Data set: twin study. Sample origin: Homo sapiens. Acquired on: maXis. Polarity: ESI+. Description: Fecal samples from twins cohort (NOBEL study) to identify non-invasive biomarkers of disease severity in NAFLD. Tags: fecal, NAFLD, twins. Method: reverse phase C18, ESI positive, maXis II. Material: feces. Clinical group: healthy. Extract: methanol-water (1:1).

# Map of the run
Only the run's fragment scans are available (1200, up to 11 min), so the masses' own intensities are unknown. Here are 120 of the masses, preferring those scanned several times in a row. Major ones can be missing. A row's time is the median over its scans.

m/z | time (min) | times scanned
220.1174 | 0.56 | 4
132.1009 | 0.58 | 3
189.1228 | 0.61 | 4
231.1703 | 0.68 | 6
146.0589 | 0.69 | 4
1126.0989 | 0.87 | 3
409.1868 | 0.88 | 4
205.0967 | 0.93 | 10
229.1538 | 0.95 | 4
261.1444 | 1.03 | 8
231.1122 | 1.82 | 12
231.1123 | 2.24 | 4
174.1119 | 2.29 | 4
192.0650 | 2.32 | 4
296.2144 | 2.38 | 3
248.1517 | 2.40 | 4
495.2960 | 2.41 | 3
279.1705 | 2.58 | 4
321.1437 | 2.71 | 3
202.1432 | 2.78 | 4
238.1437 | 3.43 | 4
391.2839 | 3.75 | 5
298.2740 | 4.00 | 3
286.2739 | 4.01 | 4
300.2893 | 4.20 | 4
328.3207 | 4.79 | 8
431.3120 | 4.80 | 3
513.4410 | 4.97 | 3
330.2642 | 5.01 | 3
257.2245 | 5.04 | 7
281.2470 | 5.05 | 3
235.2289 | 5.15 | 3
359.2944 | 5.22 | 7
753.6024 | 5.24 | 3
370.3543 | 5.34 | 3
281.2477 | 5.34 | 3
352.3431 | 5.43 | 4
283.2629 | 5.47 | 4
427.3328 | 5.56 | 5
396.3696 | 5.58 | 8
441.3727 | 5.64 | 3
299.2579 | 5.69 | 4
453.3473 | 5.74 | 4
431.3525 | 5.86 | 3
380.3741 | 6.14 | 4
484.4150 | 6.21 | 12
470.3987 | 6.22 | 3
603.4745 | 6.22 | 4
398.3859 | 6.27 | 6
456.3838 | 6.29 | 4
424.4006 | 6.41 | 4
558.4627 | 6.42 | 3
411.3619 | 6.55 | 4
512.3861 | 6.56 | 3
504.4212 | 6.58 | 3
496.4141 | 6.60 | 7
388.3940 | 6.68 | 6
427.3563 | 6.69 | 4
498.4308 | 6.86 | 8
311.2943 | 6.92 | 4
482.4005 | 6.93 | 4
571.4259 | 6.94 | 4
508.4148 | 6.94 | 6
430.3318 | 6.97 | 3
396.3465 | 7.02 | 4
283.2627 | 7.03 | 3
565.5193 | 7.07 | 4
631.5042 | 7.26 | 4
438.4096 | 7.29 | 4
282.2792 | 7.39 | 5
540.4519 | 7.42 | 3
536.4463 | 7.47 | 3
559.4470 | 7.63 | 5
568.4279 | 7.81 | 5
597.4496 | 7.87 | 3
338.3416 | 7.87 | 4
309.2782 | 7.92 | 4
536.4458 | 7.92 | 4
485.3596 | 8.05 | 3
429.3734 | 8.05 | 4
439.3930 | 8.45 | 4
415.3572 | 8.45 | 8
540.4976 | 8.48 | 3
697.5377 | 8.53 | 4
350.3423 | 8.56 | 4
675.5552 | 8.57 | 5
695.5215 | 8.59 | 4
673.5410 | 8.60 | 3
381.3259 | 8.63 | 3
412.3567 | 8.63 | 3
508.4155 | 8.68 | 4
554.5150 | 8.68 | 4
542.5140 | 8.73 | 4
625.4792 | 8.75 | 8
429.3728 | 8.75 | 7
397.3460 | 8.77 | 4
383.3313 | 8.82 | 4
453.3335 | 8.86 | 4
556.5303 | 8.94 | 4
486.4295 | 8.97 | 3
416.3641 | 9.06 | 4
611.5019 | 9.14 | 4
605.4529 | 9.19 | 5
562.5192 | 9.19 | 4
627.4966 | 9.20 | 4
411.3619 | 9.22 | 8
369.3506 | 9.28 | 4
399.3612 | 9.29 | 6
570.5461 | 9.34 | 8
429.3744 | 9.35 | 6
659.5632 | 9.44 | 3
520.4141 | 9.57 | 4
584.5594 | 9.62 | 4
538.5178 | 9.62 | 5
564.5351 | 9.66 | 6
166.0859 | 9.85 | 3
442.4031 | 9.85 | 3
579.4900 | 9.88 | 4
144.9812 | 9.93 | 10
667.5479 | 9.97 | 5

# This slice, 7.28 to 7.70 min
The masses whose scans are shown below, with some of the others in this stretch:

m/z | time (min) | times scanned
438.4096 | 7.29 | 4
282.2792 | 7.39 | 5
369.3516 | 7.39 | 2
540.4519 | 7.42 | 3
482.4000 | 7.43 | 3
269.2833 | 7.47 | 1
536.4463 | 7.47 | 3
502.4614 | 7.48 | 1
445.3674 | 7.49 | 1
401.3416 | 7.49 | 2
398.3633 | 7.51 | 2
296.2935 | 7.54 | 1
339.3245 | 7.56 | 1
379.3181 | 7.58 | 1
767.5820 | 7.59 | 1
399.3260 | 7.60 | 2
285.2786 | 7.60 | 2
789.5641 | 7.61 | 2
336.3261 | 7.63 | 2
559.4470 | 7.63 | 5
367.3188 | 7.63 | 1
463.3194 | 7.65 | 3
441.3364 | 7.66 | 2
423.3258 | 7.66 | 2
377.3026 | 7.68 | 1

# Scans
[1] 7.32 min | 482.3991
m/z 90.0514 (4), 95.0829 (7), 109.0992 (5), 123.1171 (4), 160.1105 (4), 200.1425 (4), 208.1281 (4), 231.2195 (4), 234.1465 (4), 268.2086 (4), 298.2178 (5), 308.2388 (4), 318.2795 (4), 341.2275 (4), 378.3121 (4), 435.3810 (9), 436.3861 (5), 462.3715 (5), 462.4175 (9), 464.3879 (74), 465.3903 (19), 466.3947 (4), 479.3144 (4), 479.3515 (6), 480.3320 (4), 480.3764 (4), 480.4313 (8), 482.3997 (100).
Losses from the precursor: H2O to 464.3879. Formula candidates: C32H52NO2+, score 0.90. Top candidate: [M+H]+ of C32H51NO2. Assuming C32H52NO2+: peaks explained: 464.3879 C32H50NO+, 378.3121 C27H40N+, 234.1465 C14H20NO2+, 200.1425 C14H18N+, 160.1105 C11H14N+. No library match.

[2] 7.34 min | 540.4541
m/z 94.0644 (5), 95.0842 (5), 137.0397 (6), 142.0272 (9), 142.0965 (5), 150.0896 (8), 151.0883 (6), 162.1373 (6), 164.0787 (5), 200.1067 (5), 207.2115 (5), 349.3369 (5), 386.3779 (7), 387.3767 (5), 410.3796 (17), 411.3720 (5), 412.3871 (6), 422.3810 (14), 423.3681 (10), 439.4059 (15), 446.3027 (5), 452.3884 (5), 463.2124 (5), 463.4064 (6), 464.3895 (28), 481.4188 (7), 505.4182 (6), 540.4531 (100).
Low-mass fragments fit 142.0965 C6H12N3O+, 95.0842 C7H11+, 94.0644 C6H8N+. No confident formula. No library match.

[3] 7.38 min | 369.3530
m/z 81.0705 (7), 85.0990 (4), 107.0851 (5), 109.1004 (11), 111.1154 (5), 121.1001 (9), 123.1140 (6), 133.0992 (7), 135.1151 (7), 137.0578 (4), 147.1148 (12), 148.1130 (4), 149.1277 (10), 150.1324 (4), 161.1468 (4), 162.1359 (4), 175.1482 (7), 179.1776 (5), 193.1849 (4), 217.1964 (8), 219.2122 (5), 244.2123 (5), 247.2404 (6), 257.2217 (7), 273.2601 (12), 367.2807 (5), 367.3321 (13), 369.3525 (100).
Low-mass fragments fit 149.1277 C6H17N2O2+, 135.1151 C10H15+, 121.1001 C9H13+, 111.1154 C8H15+, 109.1004 C8H13+, 107.0851 C8H11+. No confident formula. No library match.

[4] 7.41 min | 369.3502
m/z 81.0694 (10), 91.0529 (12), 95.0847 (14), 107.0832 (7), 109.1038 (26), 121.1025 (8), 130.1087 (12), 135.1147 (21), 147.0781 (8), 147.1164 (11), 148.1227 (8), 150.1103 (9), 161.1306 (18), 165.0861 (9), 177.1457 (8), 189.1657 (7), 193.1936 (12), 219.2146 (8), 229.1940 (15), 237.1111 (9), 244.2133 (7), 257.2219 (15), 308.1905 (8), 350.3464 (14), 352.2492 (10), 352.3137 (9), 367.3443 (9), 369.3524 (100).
Low-mass fragments fit 161.1306 C12H17+, 147.1164 C11H15+, 95.0847 C7H11+, 91.0529 C7H7+, 81.0694 C6H9+. Possible markers: 91.0529 (benzyl or tropylium). No confident formula. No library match.

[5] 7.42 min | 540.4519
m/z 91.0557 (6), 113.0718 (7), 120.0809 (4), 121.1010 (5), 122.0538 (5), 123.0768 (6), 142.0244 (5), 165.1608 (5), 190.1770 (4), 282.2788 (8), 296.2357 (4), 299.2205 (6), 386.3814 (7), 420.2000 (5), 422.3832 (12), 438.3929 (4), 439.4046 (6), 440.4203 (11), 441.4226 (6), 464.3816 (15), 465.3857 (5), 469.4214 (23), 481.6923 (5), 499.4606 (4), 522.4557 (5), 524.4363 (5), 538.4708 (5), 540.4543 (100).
Low-mass fragments fit 121.1010 C9H13+, 120.0809 C8H10N+. Possible markers: 120.0809 (phenylalanine immonium). No confident formula. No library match.

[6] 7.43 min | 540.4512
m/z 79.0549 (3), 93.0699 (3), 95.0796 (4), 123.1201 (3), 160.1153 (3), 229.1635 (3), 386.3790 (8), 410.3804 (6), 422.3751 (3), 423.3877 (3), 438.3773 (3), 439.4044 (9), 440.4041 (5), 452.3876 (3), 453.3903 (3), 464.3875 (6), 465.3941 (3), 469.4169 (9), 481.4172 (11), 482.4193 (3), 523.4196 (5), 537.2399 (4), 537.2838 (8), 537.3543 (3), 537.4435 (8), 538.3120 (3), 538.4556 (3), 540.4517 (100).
Low-mass fragments fit 93.0699 C7H9+. No confident formula. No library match.

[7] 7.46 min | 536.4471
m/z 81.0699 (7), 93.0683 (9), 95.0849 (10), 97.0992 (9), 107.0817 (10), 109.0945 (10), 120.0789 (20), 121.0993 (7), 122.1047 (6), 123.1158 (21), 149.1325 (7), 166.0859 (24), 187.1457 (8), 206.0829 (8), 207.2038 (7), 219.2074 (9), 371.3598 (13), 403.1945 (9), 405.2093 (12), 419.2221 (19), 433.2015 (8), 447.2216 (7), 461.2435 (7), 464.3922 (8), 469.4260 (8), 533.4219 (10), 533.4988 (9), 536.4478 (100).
Low-mass fragments fit 166.0859 C9H12NO2+, 123.1158 C9H15+, 95.0849 C7H11+, 81.0699 C6H9+. No confident formula. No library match.

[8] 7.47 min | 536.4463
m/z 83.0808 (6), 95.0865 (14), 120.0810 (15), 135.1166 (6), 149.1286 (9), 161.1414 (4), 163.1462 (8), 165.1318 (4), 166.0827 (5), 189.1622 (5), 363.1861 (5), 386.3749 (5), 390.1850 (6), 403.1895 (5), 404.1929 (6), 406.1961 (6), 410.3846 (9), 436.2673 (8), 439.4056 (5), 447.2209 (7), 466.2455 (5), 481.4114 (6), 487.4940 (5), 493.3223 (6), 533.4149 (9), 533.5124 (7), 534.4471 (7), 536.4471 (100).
Low-mass fragments fit 163.1462 C12H19+, 135.1166 C10H15+. No confident formula. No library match.

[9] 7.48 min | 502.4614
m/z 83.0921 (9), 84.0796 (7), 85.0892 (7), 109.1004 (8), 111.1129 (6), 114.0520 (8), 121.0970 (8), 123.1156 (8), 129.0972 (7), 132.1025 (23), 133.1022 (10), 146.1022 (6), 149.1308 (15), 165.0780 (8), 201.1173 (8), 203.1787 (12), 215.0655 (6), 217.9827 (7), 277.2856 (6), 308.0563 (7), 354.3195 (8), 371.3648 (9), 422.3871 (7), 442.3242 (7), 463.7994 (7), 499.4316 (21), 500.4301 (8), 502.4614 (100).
Low-mass fragments fit 149.1308 C11H17+, 123.1156 C9H15+, 109.1004 C8H13+, 84.0796 C5H10N+. Possible markers: 84.0796 (lysine or pipecolate immonium). No confident formula. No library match.

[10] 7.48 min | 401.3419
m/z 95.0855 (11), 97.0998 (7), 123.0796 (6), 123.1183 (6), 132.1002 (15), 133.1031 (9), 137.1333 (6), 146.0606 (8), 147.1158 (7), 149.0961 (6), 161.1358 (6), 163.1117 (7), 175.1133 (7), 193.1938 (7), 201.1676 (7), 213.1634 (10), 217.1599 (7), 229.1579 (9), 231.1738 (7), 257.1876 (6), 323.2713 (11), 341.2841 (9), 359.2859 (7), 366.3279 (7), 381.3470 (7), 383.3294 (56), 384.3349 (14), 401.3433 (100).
Losses from the precursor: H2O to 383.3294. Low-mass fragments fit 147.1158 C11H15+, 97.0998 C7H13+, 95.0855 C7H11+. No confident formula. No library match.

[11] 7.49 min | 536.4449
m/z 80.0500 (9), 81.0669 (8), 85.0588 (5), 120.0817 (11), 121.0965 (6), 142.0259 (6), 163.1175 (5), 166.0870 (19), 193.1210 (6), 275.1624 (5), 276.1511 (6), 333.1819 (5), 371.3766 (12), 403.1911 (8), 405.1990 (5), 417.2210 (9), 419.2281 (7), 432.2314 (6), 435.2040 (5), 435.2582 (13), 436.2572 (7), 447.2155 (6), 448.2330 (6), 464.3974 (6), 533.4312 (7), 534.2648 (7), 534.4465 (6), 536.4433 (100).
Best ion formula, uncertain: C36H58NO2+. This scan alone may not settle the call.

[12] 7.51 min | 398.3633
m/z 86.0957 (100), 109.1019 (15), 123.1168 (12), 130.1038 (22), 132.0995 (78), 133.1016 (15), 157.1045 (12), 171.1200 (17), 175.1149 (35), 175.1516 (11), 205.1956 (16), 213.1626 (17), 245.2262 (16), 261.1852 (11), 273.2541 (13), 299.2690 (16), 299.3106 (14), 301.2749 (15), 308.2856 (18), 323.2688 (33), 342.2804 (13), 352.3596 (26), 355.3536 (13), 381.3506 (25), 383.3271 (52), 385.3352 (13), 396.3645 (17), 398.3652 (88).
Low-mass fragments fit 123.1168 C9H15+, 86.0957 C5H12N+. Possible markers: 86.0957 (leucine or isoleucine immonium). No confident formula. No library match.

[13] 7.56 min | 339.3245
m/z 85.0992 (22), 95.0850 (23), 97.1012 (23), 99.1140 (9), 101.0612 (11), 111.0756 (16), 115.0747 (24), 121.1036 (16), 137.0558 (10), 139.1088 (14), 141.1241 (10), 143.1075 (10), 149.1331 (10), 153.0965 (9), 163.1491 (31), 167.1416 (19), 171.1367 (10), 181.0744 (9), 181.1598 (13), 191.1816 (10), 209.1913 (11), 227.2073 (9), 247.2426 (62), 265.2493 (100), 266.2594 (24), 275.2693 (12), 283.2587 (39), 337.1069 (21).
The ion is C22H43O2+. Some main peaks are unassigned, so the spectrum may be mixed.

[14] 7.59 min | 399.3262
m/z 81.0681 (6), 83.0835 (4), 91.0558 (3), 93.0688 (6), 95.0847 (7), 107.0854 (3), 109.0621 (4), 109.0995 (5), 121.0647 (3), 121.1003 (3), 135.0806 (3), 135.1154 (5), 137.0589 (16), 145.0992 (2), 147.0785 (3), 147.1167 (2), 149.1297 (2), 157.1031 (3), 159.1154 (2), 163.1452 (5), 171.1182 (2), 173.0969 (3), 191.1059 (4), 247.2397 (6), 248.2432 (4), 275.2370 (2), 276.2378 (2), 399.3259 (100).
Best ion formula, uncertain: C27H43O2+. Estimated probability 0.80.
Structure candidates, most likely first: 7% CC(CCCC(C)(C)O)C1CCC2C3CC=C4CC(=O)C=CC4(C)C3CCC12C as [M+H]+; 5% Calcitriol, C=C1C(=CC=C2CCCC3(C)C2CCC3C(C)CCCC(C)(C)O)CC(O)CC1O as [M+H-H2O]+; 5% Secalciferol, C=C1CCC(O)CC1=CC=C1CCCC2(C)C1CCC2C(C)CCC(O)C(C)(C)O as [M+H-H2O]+; 5% CC(C)CCCC(C)C1CCC2C3CCC4=CC(=O)C(=O)CC4(C)C3CCC12C as [M+H]+; 4% CC(C)CCCC(C)C1CCC2C3CCC45OC4C(=O)C=CC5(C)C3CCC12C as [M+H]+; 74% not listed
Peak assignments: 399.3259 = precursor; 247.2397 = C18H31+ (C9H12O2 lost); 191.1059 = C12H15O2+; 159.1154 = C12H15+; 147.1167 = C11H15+; 137.0589 = C8H9O2+; 135.1154 = C10H15+; 121.1003 = C9H13+; 121.0647 = C8H9O+; 107.0854 = C8H11+; 95.0847 = C7H11+; 93.0688 = C7H9+

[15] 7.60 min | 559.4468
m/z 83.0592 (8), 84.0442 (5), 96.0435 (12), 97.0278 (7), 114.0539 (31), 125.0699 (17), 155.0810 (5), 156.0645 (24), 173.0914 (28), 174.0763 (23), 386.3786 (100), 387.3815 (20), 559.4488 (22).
Low-mass fragments fit 114.0539 C5H8NO2+, 83.0592 C4H7N2+. No confident formula. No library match.

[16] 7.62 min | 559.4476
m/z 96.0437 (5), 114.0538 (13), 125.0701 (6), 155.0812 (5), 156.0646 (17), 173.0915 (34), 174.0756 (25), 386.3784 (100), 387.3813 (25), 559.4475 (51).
Low-mass fragments fit 156.0646 C7H10NO3+, 114.0538 C5H8NO2+. No confident formula. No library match.

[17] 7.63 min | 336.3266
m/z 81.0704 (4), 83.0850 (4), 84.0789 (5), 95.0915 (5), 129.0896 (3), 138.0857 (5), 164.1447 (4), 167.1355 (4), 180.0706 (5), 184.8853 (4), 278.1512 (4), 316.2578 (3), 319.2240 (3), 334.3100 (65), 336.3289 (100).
Low-mass fragments fit 83.0850 C6H11+. Formula candidates: C22H42NO+, score 0.26. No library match.

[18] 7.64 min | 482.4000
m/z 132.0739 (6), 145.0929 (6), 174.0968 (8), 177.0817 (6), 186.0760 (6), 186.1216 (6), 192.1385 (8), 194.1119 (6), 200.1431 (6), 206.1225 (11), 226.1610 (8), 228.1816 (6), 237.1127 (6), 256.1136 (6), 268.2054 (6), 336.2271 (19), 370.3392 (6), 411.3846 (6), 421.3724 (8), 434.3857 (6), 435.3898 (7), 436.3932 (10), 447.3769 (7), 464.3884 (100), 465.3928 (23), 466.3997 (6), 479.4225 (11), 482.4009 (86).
Losses from the precursor: H2O to 464.3884. Formula candidates: C32H52NO2+, score 0.87. Top candidate: [M+H]+ of C32H51NO2. Assuming C32H52NO2+: peaks explained: 464.3884 C32H50NO+, 436.3932 C31H50N+, 268.2054 C19H26N+, 200.1431 C14H18N+. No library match.

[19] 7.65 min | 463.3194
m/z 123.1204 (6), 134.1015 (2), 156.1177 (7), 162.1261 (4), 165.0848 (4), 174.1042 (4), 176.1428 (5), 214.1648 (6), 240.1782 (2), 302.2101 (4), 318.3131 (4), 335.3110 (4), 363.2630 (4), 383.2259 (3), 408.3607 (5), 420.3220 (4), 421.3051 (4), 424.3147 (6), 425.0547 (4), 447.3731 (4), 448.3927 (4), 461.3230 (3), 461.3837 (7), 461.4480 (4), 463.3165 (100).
Best ion formula, uncertain: C29H44NaO3+. This ion alone may not settle the call.

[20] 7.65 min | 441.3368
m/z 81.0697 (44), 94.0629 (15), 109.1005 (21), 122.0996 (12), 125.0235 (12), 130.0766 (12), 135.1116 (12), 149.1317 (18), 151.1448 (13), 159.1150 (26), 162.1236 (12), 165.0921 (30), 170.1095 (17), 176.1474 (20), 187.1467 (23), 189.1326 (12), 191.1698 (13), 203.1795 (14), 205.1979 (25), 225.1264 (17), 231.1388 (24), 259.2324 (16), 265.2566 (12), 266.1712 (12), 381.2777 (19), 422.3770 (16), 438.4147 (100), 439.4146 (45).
Best ion formula, uncertain: C29H45O3+. This scan alone may not settle the call.

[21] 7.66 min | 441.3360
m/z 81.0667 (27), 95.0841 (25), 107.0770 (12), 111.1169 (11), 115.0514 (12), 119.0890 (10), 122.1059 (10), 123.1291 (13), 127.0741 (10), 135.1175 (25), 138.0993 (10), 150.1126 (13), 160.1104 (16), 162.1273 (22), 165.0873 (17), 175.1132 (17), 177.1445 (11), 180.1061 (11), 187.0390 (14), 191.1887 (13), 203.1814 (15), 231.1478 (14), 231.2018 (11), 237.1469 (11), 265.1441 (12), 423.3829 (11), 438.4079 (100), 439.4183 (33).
Best ion formula, uncertain: C29H45O3+. Some main peaks are unassigned, so the spectrum may be mixed.

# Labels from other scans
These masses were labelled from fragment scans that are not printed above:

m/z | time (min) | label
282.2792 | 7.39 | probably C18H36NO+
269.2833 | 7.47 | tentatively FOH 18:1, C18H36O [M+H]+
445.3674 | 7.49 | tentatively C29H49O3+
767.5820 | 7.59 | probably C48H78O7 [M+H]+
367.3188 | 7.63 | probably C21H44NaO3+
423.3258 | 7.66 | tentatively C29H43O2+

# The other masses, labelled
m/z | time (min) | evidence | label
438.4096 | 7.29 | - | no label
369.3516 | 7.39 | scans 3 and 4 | no label
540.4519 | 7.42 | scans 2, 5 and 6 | no label
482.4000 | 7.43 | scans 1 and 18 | no label
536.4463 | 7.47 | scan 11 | tentatively C36H58NO2+
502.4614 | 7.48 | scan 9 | no label
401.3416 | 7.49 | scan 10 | no label
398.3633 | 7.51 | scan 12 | no label
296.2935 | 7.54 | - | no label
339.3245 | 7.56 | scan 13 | probably C22H43O2+ (the spectrum may be mixed)
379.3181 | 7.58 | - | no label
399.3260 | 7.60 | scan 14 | tentatively C27H43O2+
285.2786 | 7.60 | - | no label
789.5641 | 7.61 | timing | probably [M+Na]+ of the molecule that gives 767.5820 (C48H78O7)
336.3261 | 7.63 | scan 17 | no label
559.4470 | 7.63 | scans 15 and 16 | no label
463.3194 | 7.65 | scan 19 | tentatively C29H44NaO3+
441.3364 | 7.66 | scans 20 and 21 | tentatively C29H45O3+
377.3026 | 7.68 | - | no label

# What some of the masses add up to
- At 7.59 min, 2 masses probably come from one molecule, C48H78O7: 767.5820 [M+H]+ and 789.5641 [M+Na]+.